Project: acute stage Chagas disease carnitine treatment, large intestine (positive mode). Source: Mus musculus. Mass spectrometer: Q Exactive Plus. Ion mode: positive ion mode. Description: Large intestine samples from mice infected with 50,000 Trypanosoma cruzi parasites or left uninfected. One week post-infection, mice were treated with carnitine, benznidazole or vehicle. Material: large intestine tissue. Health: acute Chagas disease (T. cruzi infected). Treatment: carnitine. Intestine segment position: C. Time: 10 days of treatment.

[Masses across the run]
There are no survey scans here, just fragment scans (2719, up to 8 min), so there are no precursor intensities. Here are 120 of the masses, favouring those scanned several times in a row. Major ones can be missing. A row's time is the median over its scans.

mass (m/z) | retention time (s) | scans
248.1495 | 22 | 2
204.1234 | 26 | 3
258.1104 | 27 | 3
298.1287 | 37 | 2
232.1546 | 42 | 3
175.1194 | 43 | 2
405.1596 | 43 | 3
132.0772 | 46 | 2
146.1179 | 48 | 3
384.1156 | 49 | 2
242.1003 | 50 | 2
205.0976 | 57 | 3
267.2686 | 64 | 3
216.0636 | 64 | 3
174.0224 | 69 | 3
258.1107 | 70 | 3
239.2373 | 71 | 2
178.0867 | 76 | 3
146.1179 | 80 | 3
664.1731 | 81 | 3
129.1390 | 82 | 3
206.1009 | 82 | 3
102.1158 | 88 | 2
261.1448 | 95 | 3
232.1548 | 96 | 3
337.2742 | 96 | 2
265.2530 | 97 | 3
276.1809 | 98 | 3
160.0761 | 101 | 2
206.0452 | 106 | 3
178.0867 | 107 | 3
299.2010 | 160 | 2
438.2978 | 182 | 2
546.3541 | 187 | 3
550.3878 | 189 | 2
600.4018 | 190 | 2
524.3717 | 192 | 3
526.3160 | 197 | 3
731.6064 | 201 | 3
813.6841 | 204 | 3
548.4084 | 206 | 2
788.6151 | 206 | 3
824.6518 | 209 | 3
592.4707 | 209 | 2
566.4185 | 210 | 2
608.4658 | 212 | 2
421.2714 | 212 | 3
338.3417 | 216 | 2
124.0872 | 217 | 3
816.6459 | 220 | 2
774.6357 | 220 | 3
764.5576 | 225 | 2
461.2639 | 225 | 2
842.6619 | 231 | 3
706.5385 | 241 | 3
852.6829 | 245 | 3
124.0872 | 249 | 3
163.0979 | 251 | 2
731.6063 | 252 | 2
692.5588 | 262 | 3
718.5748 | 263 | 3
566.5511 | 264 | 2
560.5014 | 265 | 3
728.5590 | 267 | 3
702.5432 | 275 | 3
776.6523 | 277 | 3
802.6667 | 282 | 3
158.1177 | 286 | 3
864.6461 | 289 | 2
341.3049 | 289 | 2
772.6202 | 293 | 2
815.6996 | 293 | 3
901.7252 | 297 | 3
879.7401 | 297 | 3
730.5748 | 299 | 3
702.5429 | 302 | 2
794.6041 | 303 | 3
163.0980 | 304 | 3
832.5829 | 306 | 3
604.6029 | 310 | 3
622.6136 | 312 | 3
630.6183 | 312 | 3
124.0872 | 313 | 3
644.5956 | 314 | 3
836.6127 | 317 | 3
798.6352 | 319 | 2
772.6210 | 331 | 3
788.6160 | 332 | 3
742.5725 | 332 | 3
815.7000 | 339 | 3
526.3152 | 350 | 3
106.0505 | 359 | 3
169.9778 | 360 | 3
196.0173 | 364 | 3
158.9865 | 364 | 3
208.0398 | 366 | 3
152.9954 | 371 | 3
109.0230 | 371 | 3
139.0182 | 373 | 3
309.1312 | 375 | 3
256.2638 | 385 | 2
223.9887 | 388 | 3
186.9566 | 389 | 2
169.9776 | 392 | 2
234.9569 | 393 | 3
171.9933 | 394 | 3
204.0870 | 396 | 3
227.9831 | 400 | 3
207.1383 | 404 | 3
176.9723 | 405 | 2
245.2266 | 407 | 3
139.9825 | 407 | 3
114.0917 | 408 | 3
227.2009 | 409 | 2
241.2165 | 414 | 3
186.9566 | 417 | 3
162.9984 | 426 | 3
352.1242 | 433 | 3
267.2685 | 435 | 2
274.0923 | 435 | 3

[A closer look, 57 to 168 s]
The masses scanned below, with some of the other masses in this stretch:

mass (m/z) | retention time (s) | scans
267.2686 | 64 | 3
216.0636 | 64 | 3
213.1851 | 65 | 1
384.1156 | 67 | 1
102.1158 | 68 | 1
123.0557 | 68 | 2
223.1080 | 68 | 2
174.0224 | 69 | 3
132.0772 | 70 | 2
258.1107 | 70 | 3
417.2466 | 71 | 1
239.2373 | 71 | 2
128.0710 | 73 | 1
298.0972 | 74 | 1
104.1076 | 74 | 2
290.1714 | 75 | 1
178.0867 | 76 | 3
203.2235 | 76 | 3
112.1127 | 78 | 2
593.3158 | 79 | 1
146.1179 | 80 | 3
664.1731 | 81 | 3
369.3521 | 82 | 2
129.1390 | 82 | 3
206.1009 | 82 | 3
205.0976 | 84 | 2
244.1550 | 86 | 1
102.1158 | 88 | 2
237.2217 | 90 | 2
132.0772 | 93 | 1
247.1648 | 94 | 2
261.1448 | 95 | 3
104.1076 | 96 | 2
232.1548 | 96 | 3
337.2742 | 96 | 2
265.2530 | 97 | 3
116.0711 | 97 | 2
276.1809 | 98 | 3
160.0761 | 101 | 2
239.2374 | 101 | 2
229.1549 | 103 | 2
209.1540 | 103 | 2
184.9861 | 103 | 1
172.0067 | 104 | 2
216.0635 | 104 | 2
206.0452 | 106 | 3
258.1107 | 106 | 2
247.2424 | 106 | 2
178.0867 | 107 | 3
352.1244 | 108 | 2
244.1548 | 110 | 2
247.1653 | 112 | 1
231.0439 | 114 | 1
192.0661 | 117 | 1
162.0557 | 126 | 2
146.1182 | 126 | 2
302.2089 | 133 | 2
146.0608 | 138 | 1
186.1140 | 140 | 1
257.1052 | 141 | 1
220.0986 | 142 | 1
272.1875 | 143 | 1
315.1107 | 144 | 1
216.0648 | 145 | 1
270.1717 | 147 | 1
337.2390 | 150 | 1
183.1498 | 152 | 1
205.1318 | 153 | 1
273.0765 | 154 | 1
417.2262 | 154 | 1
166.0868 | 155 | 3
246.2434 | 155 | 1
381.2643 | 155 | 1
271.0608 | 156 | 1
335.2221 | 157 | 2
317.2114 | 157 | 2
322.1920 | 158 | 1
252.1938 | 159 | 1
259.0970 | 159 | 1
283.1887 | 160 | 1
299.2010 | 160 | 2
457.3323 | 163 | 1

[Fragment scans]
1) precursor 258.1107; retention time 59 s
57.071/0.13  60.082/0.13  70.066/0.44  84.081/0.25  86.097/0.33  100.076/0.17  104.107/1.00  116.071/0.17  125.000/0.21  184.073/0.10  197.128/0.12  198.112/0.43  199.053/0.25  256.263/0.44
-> Composition C8H21NO6P+; not identified further. Confidence 0.92.
Peaks: 57.071 C4H9+; 60.082 C3H10N+ (loss of C5H11O6P); 70.066 C4H8N+; 84.081 C5H10N+; 86.097 C5H12N+ (loss of C3H9O6P); 100.076 C5H10NO+; 104.107 C5H14NO+ (loss of C3H7O5P); 116.071 C5H10NO2+; 125.000 C2H6O4P+ (loss of C6H15NO2); 184.073 C5H15NO4P+ (loss of C3H6O2)

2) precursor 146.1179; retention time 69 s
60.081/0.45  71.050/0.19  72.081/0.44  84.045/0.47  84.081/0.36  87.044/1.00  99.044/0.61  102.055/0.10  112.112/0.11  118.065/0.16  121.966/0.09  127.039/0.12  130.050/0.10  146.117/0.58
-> Composition C7H16NO2+; not identified further. Confidence 1.00.
Peaks: 60.081 C3H10N+ (loss of C4H6O2); 71.050 C4H7O+ (loss of C3H9NO); 72.081 C4H10N+ (loss of C3H6O2); 84.045 C4H6NO+; 84.081 C5H10N+ (loss of C2H6O2); 87.044 C4H7O2+ (loss of C3H9N); 102.055 C4H8NO2+ (loss of C3H8); 146.117 C7H16NO2+ precursor

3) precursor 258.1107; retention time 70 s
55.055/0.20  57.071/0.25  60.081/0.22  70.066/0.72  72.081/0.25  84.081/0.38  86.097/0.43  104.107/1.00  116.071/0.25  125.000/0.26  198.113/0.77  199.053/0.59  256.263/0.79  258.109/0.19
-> Composition C8H21NO6P+; not identified further. Confidence 0.92.
Peaks: 55.055 C4H7+; 57.071 C4H9+; 60.081 C3H10N+ (loss of C5H11O6P); 70.066 C4H8N+; 72.081 C4H10N+ (loss of C4H11O6P); 84.081 C5H10N+; 86.097 C5H12N+ (loss of C3H9O6P); 104.107 C5H14NO+ (loss of C3H7O5P); 116.071 C5H10NO2+; 125.000 C2H6O4P+ (loss of C6H15NO2); 258.109 C8H21NO6P+ precursor

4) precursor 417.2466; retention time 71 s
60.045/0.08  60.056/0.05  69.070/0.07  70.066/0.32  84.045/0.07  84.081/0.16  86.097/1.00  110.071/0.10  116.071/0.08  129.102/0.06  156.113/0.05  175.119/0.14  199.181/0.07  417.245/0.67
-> C17H33N6O6+; most likely C17H32N6O6 as [M+H]+. No structure assigned. Confidence 0.97.
Peaks: 60.045 C2H6NO+; 69.070 C5H9+; 70.066 C4H8N+; 84.045 C4H6NO+; 84.081 C5H10N+; 86.097 C5H12N+; 110.071 C5H8N3+; 116.071 C5H10NO2+; 129.102 C6H13N2O+; 156.113 C7H14N3O+; 175.119 C6H15N4O2+; 199.181 C11H23N2O+; 417.245 C17H33N6O6+ precursor

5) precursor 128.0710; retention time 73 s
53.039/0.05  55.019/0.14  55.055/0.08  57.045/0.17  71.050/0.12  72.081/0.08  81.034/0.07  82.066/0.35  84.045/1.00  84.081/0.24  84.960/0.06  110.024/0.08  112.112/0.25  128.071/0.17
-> Composition C6H10NO2+; not identified further. Confidence 1.00.
Peaks: 53.039 C4H5+ (loss of C2H5NO2); 55.019 C3H3O+ (loss of C3H7NO); 55.055 C4H7+ (loss of C2H3NO2); 71.050 C4H7O+ (loss of C2H3NO); 72.081 C4H10N+ (loss of C2O2); 81.034 C5H5O+ (loss of CH5NO); 82.066 C5H8N+ (loss of CH2O2); 84.045 C4H6NO+ (loss of C2H4O); 84.081 C5H10N+ (loss of CO2); 128.071 C6H10NO2+ precursor

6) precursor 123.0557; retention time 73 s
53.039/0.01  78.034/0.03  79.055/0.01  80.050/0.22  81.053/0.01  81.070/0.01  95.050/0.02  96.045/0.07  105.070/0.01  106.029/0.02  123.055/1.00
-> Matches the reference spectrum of Nicotinamide. Formula C6H6N2O, ion [M+H]+, structure NC(=O)c1cccnc1.
Peaks: 53.039 C4H5+ (loss of C2H2N2O); 78.034 C5H4N+ (loss of CH3NO); 80.050 C5H6N+ (loss of HNCO); 96.045 C5H6NO+ (loss of HCN); 106.029 C6H4NO+ (loss of NH3); 123.055 C6H7N2O+ precursor

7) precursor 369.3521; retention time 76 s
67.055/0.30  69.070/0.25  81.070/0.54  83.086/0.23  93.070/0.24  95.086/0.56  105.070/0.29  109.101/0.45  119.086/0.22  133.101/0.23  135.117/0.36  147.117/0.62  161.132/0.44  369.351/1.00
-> Precursor ion composition C27H45+; no structure assigned.
Peaks: 67.055 C5H7+; 69.070 C5H9+; 81.070 C6H9+; 83.086 C6H11+; 93.070 C7H9+; 95.086 C7H11+; 105.070 C8H9+; 109.101 C8H13+; 119.086 C9H11+; 133.101 C10H13+; 135.117 C10H15+; 147.117 C11H15+; 161.132 C12H17+; 369.351 C27H45+ precursor

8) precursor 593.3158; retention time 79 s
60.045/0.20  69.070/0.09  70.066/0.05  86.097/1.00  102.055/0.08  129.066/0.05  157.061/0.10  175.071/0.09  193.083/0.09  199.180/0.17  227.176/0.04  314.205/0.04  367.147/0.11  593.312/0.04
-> Fragments with one fitting formula: 157.061 C6H9N2O3+, 102.055 C4H8NO2+, 86.097 C5H12N+, 69.070 C5H9+, 60.045 C2H6NO+.

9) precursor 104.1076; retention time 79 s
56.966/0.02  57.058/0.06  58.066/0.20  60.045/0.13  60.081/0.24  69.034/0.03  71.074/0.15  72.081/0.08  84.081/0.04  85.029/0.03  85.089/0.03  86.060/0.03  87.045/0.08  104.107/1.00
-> Composition C5H14NO+; not identified further. Confidence 0.92.
Peaks: 58.066 C3H8N+ (loss of C2H6O); 60.045 C2H6NO+ (loss of C3H8); 60.081 C3H10N+ (loss of C2H4O); 72.081 C4H10N+ (loss of CH4O); 104.107 C5H14NO+ precursor

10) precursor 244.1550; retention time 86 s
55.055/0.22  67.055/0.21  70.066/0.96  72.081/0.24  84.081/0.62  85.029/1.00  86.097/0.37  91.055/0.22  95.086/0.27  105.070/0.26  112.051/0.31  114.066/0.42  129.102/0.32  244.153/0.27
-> Lipid: CAR 5:1 (C12H21NO4, [M+H]+). Double-bond position and branching are not determined.
Peaks: 55.055 C4H7+ (loss of C8H15NO4); 67.055 C5H7+ (loss of C7H15NO4); 70.066 C4H8N+ (loss of C8H14O4); 72.081 C4H10N+ (loss of C8H12O4); 84.081 C5H10N+ (loss of C7H12O4); 85.029 C4H5O2+ (loss of C8H17NO2); 86.097 C5H12N+ (loss of C7H10O4); 91.055 C7H7+; 95.086 C7H11+ (loss of C5H11NO4); 105.070 C8H9+; 244.153 C12H22NO4+ precursor

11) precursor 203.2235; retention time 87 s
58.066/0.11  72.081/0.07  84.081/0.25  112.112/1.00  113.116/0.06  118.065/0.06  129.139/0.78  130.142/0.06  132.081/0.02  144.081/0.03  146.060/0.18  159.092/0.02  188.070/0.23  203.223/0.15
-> Level 2: Spermine | C10H26N4 | [M+H]+ | NCCCNCCCCNCCCN Regioisomers cannot be ruled out by MS2.
Peaks: 58.066 C3H8N+ (loss of C7H19N3); 72.081 C4H10N+ (loss of C6H17N3); 84.081 C5H10N+; 129.139 C7H17N2+ (loss of C3H10N2); 203.223 C10H27N4+ precursor

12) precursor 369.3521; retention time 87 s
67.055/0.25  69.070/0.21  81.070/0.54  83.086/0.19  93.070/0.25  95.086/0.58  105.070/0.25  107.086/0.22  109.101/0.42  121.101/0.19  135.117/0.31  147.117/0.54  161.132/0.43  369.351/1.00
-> The ion is best explained as C27H45+.
Peaks: 67.055 C5H7+; 69.070 C5H9+; 81.070 C6H9+; 83.086 C6H11+; 93.070 C7H9+; 95.086 C7H11+; 105.070 C8H9+; 107.086 C8H11+; 109.101 C8H13+; 121.101 C9H13+; 135.117 C10H15+; 147.117 C11H15+; 161.132 C12H17+; 369.351 C27H45+ precursor

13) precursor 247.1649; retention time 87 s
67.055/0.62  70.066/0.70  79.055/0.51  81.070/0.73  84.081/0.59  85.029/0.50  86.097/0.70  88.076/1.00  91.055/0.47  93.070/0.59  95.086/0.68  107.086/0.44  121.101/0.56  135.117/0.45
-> Composition C11H23N2O4+; not identified further. Another ion of the same compound would help confirm this. Confidence 0.98.
Peaks: 67.055 C5H7+ (loss of C6H16N2O4); 70.066 C4H8N+ (loss of C7H15NO4); 79.055 C6H7+; 81.070 C6H9+ (loss of C5H14N2O4); 84.081 C5H10N+ (loss of C6H13NO4); 85.029 C4H5O2+ (loss of C7H18N2O2); 86.097 C5H12N+ (loss of C6H11NO4); 88.076 C4H10NO+ (loss of C7H13NO3); 91.055 C7H7+; 93.070 C7H9+; 95.086 C7H11+ (loss of C4H12N2O4); 107.086 C8H11+; 121.101 C9H13+; 135.117 C10H15+

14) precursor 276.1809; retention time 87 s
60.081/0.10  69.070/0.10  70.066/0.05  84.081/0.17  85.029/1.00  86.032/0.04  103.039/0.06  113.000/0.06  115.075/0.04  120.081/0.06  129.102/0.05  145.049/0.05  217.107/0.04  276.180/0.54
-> [M+H]+ of CAR 6:0;O, C13H25NO5 (rule-based lipid annotation). Only the carbons, unsaturation and extra oxygens of the chain are known.
Peaks: 60.081 C3H10N+; 69.070 C5H9+; 70.066 C4H8N+; 84.081 C5H10N+ (loss of C8H16O5); 85.029 C4H5O2+ (loss of C9H21NO3); 103.039 C4H7O3+ (loss of C9H19NO2); 115.075 C6H11O2+ (loss of C7H15NO3); 120.081 C8H10N+; 145.049 C6H9O4+ (loss of C7H17NO); 276.180 C13H26NO5+ precursor

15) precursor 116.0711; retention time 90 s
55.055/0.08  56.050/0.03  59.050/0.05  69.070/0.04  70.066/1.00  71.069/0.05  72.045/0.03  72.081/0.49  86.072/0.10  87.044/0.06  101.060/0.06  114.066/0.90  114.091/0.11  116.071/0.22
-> C5H10NO2+; most likely C5H9NO2 as [M+H]+. No structure assigned. Confidence 0.95.
Peaks: 55.055 C4H7+ (loss of CH3NO2); 59.050 C3H7O+ (loss of C2H3NO); 70.066 C4H8N+ (loss of CH2O2); 72.081 C4H10N+ (loss of CO2); 87.044 C4H7O2+ (loss of CH3N); 116.071 C5H10NO2+ precursor
Chance of each structure for C5H9NO2 [M+H]+: Proline, O=C(O)C1CCCN1 33%; 2-imino-3-methylbutanoic acid, CC(C)C(=N)C(=O)O 4%; 2-(prop-1-enylamino)acetic acid, CC=CNCC(=O)O 3%; other 60%

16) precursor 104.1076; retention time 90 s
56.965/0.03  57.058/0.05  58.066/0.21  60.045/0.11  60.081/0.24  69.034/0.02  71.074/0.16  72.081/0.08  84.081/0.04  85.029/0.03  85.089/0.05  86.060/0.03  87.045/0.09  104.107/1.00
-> Composition C5H14NO+; not identified further. Confidence 0.92.
Peaks: 58.066 C3H8N+ (loss of C2H6O); 60.045 C2H6NO+ (loss of C3H8); 60.081 C3H10N+ (loss of C2H4O); 72.081 C4H10N+ (loss of CH4O); 104.107 C5H14NO+ precursor

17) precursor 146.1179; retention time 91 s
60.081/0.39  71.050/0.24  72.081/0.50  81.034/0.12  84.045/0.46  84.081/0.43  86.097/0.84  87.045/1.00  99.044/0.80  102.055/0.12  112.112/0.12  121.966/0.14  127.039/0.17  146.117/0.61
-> Composition C7H16NO2+; not identified further. Confidence 1.00.
Peaks: 60.081 C3H10N+ (loss of C4H6O2); 71.050 C4H7O+ (loss of C3H9NO); 72.081 C4H10N+ (loss of C3H6O2); 84.045 C4H6NO+; 84.081 C5H10N+ (loss of C2H6O2); 86.097 C5H12N+ (loss of C2H4O2); 87.045 C4H7O2+ (loss of C3H9N); 102.055 C4H8NO2+ (loss of C3H8); 146.117 C7H16NO2+ precursor

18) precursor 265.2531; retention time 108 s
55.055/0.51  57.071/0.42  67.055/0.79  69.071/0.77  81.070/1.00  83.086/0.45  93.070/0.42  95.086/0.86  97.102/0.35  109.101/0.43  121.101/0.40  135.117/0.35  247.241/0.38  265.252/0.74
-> FA 18:1, C18H34O2, [M+H-H2O]+ (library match). The chain is known only by its carbons and double bonds.
Peaks: 55.055 C4H7+; 57.071 C4H9+; 67.055 C5H7+ (loss of C13H26O); 69.071 C5H9+ (loss of C13H24O); 81.070 C6H9+ (loss of C12H24O); 83.086 C6H11+ (loss of C12H22O); 93.070 C7H9+ (loss of C11H24O); 95.086 C7H11+ (loss of C11H22O); 97.102 C7H13+ (loss of C11H20O); 109.101 C8H13+ (loss of C10H20O); 121.101 C9H13+ (loss of C9H20O); 135.117 C10H15+ (loss of C8H18O); 265.252 C18H33O+ precursor

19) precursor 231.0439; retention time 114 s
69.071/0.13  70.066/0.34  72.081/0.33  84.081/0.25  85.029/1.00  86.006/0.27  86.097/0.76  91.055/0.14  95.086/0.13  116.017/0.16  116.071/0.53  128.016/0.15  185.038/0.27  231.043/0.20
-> Losses from the precursor: CH2O2 to 185.038. Fragments with one fitting formula: 116.071 C5H10NO2+, 95.086 C7H11+, 91.055 C7H7+, 85.029 C4H5O2+, 84.081 C5H10N+, 72.081 C4H10N+, 70.066 C4H8N+, 69.071 C5H9+.

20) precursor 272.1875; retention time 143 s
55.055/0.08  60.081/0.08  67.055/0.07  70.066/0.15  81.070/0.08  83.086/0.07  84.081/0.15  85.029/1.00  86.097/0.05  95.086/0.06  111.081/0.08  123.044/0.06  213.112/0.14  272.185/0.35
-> C14H26NO4+; most likely C14H25NO4 as [M+H]+. No structure assigned. Confidence 0.71.
Peaks: 55.055 C4H7+; 60.081 C3H10N+; 67.055 C5H7+; 70.066 C4H8N+; 81.070 C6H9+ (loss of C8H17NO4); 83.086 C6H11+ (loss of C8H15NO4); 84.081 C5H10N+ (loss of C9H16O4); 85.029 C4H5O2+ (loss of C10H21NO2); 86.097 C5H12N+ (loss of C9H14O4); 95.086 C7H11+ (loss of C7H15NO4); 111.081 C7H11O+ (loss of C7H15NO3); 123.044 C7H7O2+; 213.112 C11H17O4+ (loss of C3H9N); 272.185 C14H26NO4+ precursor

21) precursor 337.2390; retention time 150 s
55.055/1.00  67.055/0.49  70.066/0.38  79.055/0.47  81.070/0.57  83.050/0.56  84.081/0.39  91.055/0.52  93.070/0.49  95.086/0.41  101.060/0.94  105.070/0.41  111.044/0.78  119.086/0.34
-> Fragments with one fitting formula: 119.086 C9H11+, 111.044 C6H7O2+, 105.070 C8H9+, 101.060 C5H9O2+, 95.086 C7H11+, 93.070 C7H9+, 91.055 C7H7+, 84.081 C5H10N+, 83.050 C5H7O+, 81.070 C6H9+, 79.055 C6H7+, 70.066 C4H8N+, 67.055 C5H7+, 55.055 C4H7+.

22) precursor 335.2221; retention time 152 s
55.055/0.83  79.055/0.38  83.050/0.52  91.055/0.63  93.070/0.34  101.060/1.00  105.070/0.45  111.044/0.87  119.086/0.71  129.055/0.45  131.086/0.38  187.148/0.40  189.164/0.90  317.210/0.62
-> Composition C20H31O4+; not identified further. Confidence 1.00.
Peaks: 55.055 C4H7+; 79.055 C6H7+; 83.050 C5H7O+; 91.055 C7H7+; 93.070 C7H9+; 101.060 C5H9O2+; 105.070 C8H9+; 111.044 C6H7O2+; 119.086 C9H11+; 129.055 C6H9O3+; 131.086 C10H11+; 187.148 C14H19+ (loss of C6H12O4); 189.164 C14H21+ (loss of C6H10O4)

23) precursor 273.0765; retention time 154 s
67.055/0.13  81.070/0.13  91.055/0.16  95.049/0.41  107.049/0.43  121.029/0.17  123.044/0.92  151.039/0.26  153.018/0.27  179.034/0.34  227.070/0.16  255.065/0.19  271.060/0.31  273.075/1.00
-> C15H13O5+; most likely C15H12O5 as [M+H]+. No structure assigned. Confidence 0.91.
Peaks: 67.055 C5H7+; 91.055 C7H7+ (loss of C8H6O5); 95.049 C6H7O+ (loss of C9H6O4); 107.049 C7H7O+ (loss of C8H6O4); 121.029 C7H5O2+ (loss of C8H8O3); 123.044 C7H7O2+ (loss of C8H6O3); 151.039 C8H7O3+ (loss of C7H6O2); 153.018 C7H5O4+ (loss of C8H8O); 179.034 C9H7O4+ (loss of C6H6O); 227.070 C14H11O3+ (loss of CH2O2); 255.065 C15H11O4+ (loss of H2O); 273.075 C15H13O5+ precursor
Chance of each structure for C15H12O5 [M+H]+: BIDD:ER0071, O=C1c2c(O)cc(O)cc2OCC1c1ccc(O)cc1 52%; 6-Hydroxydihydrodaidzein, O=C1c2cc(O)c(O)cc2OCC1c1ccc(O)cc1 18%; 8-Hydroxydihydrodaidzein, O=C1c2ccc(O)c(O)c2OCC1c1ccc(O)cc1 5%; 7,8-dihydroxy-3-(4-hydroxyphenyl)-3,4-dihydrochromen-2-one, O=C1Oc2c(ccc(O)c2O)CC1c1ccc(O)cc1 4%; other 21%

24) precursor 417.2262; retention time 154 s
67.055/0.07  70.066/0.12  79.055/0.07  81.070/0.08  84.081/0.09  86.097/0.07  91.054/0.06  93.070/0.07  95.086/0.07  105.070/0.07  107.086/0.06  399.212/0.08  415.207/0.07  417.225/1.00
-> Ion C23H28F3N4+; neutral C23H27F3N4, RDBE 11; structure open.
Peaks: 67.055 C5H7+; 70.066 C4H8N+; 79.055 C6H7+; 81.070 C6H9+; 84.081 C5H10N+; 86.097 C5H12N+; 91.054 C7H7+; 93.070 C7H9+; 95.086 C7H11+; 105.070 C8H9+; 107.086 C8H11+; 417.225 C23H28F3N4+ precursor

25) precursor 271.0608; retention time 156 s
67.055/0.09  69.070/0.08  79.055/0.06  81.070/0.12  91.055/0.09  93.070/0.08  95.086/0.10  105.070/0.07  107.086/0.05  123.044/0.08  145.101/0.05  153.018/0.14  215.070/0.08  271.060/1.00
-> Precursor ion composition C15H11O5+; no structure assigned.
Peaks: 91.055 C7H7+ (loss of C8H4O5); 123.044 C7H7O2+ (loss of C8H4O3); 153.018 C7H5O4+ (loss of C8H6O); 215.070 C13H11O3+ (loss of C2O2); 271.060 C15H11O5+ precursor

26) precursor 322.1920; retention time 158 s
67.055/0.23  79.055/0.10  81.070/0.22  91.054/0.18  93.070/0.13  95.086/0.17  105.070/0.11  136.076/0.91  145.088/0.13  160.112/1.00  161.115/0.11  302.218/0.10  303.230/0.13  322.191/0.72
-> Ion formula probably C20H24N3O+. Confidence 0.86.
Peaks: 67.055 C5H7+; 79.055 C6H7+; 81.070 C6H9+; 91.054 C7H7+; 93.070 C7H9+; 95.086 C7H11+; 105.070 C8H9+; 136.076 C8H10NO+ (loss of C12H14N2); 145.088 C10H11N+•; 160.112 C11H14N+ (loss of C9H10N2O); 322.191 C20H24N3O+ precursor

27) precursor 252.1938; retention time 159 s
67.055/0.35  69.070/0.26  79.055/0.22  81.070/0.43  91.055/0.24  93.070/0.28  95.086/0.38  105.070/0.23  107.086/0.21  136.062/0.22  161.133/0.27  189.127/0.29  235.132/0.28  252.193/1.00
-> Composition C13H27NNaO2+; not identified further. Another ion of the same compound would help confirm this. Confidence 0.98.
Peaks: 67.055 C5H7+; 69.070 C5H9+ (loss of C8H18NNaO2); 79.055 C6H7+; 81.070 C6H9+; 91.055 C7H7+; 93.070 C7H9+; 95.086 C7H11+; 105.070 C8H9+; 107.086 C8H11+; 161.133 C12H17+; 252.193 C13H27NNaO2+ precursor

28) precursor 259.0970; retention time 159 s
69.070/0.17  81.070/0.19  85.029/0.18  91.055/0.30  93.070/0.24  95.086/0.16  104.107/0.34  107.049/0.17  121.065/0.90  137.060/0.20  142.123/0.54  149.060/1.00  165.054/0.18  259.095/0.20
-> Fragments with one fitting formula: 121.065 C8H9O+, 107.049 C7H7O+, 104.107 C5H14NO+, 95.086 C7H11+, 93.070 C7H9+, 91.055 C7H7+, 85.029 C4H5O2+, 81.070 C6H9+, 69.070 C5H9+.

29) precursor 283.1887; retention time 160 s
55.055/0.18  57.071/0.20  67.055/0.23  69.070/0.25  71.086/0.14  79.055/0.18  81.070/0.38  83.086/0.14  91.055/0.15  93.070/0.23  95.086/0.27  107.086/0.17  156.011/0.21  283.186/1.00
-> Fragments with one fitting formula: 107.086 C8H11+, 83.086 C6H11+, 81.070 C6H9+, 79.055 C6H7+, 71.086 C5H11+, 69.070 C5H9+, 67.055 C5H7+, 57.071 C4H9+, 55.055 C4H7+.

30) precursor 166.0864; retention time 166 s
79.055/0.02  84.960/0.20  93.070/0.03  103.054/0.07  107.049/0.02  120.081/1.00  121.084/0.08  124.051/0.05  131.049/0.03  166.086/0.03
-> Formula C9H11NO2, ion [M+H]+. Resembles Phenylalanine (C(N)(Cc1ccccc1)C(=O)O) but not peak for peak; possibly an isomer.
Peaks: 79.055 C6H7+ (loss of C3H5NO2); 93.070 C7H9+ (loss of C2H3NO2); 103.054 C8H7+ (loss of CH5NO2); 107.049 C7H7O+ (loss of C2H5NO); 120.081 C8H10N+ (loss of CH2O2); 131.049 C9H7O+ (loss of H2O + NH3); 166.086 C9H12NO2+ precursor

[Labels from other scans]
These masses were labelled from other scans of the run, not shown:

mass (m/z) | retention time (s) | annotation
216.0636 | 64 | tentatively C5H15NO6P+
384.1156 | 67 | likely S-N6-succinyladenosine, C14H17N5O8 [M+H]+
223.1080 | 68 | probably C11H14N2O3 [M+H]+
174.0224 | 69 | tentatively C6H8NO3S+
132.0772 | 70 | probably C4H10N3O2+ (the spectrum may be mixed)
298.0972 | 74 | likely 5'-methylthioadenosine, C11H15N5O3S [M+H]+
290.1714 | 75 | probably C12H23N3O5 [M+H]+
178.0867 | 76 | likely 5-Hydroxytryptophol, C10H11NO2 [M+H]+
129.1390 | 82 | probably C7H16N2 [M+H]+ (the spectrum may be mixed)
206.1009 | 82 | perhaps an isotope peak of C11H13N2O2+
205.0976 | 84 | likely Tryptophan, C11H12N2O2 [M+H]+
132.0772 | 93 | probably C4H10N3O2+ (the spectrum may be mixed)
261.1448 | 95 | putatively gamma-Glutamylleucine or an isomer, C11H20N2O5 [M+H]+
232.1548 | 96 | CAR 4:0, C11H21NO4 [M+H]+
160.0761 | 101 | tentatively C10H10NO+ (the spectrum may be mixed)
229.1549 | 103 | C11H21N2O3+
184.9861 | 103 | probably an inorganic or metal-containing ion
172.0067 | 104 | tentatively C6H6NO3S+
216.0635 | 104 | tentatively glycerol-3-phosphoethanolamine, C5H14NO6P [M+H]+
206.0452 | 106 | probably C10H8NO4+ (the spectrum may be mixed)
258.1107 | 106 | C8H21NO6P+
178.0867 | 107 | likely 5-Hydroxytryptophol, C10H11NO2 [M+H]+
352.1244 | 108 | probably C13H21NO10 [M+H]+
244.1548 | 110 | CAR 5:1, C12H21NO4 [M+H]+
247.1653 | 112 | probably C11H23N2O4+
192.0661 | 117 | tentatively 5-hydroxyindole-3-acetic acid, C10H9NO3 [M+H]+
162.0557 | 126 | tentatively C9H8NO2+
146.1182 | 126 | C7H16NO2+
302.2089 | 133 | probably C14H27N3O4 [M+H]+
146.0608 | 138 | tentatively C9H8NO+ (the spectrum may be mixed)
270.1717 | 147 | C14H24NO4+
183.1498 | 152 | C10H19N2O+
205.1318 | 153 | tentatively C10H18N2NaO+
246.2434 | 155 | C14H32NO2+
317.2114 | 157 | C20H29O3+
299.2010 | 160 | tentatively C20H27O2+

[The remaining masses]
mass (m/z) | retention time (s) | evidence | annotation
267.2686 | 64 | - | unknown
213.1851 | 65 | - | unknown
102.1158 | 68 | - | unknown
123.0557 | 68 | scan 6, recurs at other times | putatively Nicotinamide, C6H6N2O [M+H]+ (perhaps background, or a peak's tail)
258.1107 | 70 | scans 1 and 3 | C8H21NO6P+
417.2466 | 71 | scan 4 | probably C17H32N6O6 [M+H]+
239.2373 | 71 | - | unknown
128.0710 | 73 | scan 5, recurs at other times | C6H10NO2+ (perhaps background, or a peak's tail)
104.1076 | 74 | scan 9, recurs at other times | C5H14NO+ (perhaps background, or a peak's tail)
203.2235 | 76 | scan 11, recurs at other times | putatively Spermine, C10H26N4 [M+H]+ (perhaps background, or a peak's tail)
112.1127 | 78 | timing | probably [M+H-NH3]+ of the molecule that gives 129.1390 (C7H16N2)
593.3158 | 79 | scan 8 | unknown
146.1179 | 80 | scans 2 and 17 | C7H16NO2+
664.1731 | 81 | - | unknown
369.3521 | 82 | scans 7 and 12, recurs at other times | C27H45+ (perhaps background, or a peak's tail)
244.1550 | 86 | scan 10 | CAR 5:1, C12H21NO4 [M+H]+
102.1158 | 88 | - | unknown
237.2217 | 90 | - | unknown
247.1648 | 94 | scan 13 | probably C11H23N2O4+
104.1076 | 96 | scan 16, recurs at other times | C5H14NO+ (perhaps background, or a peak's tail)
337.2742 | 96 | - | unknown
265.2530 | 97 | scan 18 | putatively FA 18:1, C18H34O2 [M+H-H2O]+
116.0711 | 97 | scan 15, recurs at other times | probably C5H9NO2 [M+H]+ (perhaps background, or a peak's tail)
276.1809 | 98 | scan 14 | CAR 6:0;O, C13H25NO5 [M+H]+
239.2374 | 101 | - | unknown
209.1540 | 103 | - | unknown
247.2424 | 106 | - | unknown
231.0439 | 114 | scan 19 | unknown
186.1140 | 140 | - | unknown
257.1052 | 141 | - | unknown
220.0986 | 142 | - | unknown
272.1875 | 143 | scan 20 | probably C14H25NO4 [M+H]+
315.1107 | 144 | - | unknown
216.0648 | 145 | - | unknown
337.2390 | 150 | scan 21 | unknown
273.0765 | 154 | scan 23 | probably C15H12O5 [M+H]+
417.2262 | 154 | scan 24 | C23H28F3N4+
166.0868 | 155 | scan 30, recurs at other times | tentatively Phenylalanine or an isomer, C9H11NO2 [M+H]+ (perhaps background, or a peak's tail)
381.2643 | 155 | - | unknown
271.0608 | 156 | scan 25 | C15H11O5+
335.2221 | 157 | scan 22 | C20H31O4+
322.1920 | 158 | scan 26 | tentatively C20H24N3O+
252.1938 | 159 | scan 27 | probably C13H27NNaO2+
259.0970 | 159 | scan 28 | unknown
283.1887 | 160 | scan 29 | unknown
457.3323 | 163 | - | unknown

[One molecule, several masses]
- At 82 s, 2 masses probably come from one molecule, C7H16N2: 129.1390 [M+H]+ and 112.1127 [M+H-NH3]+.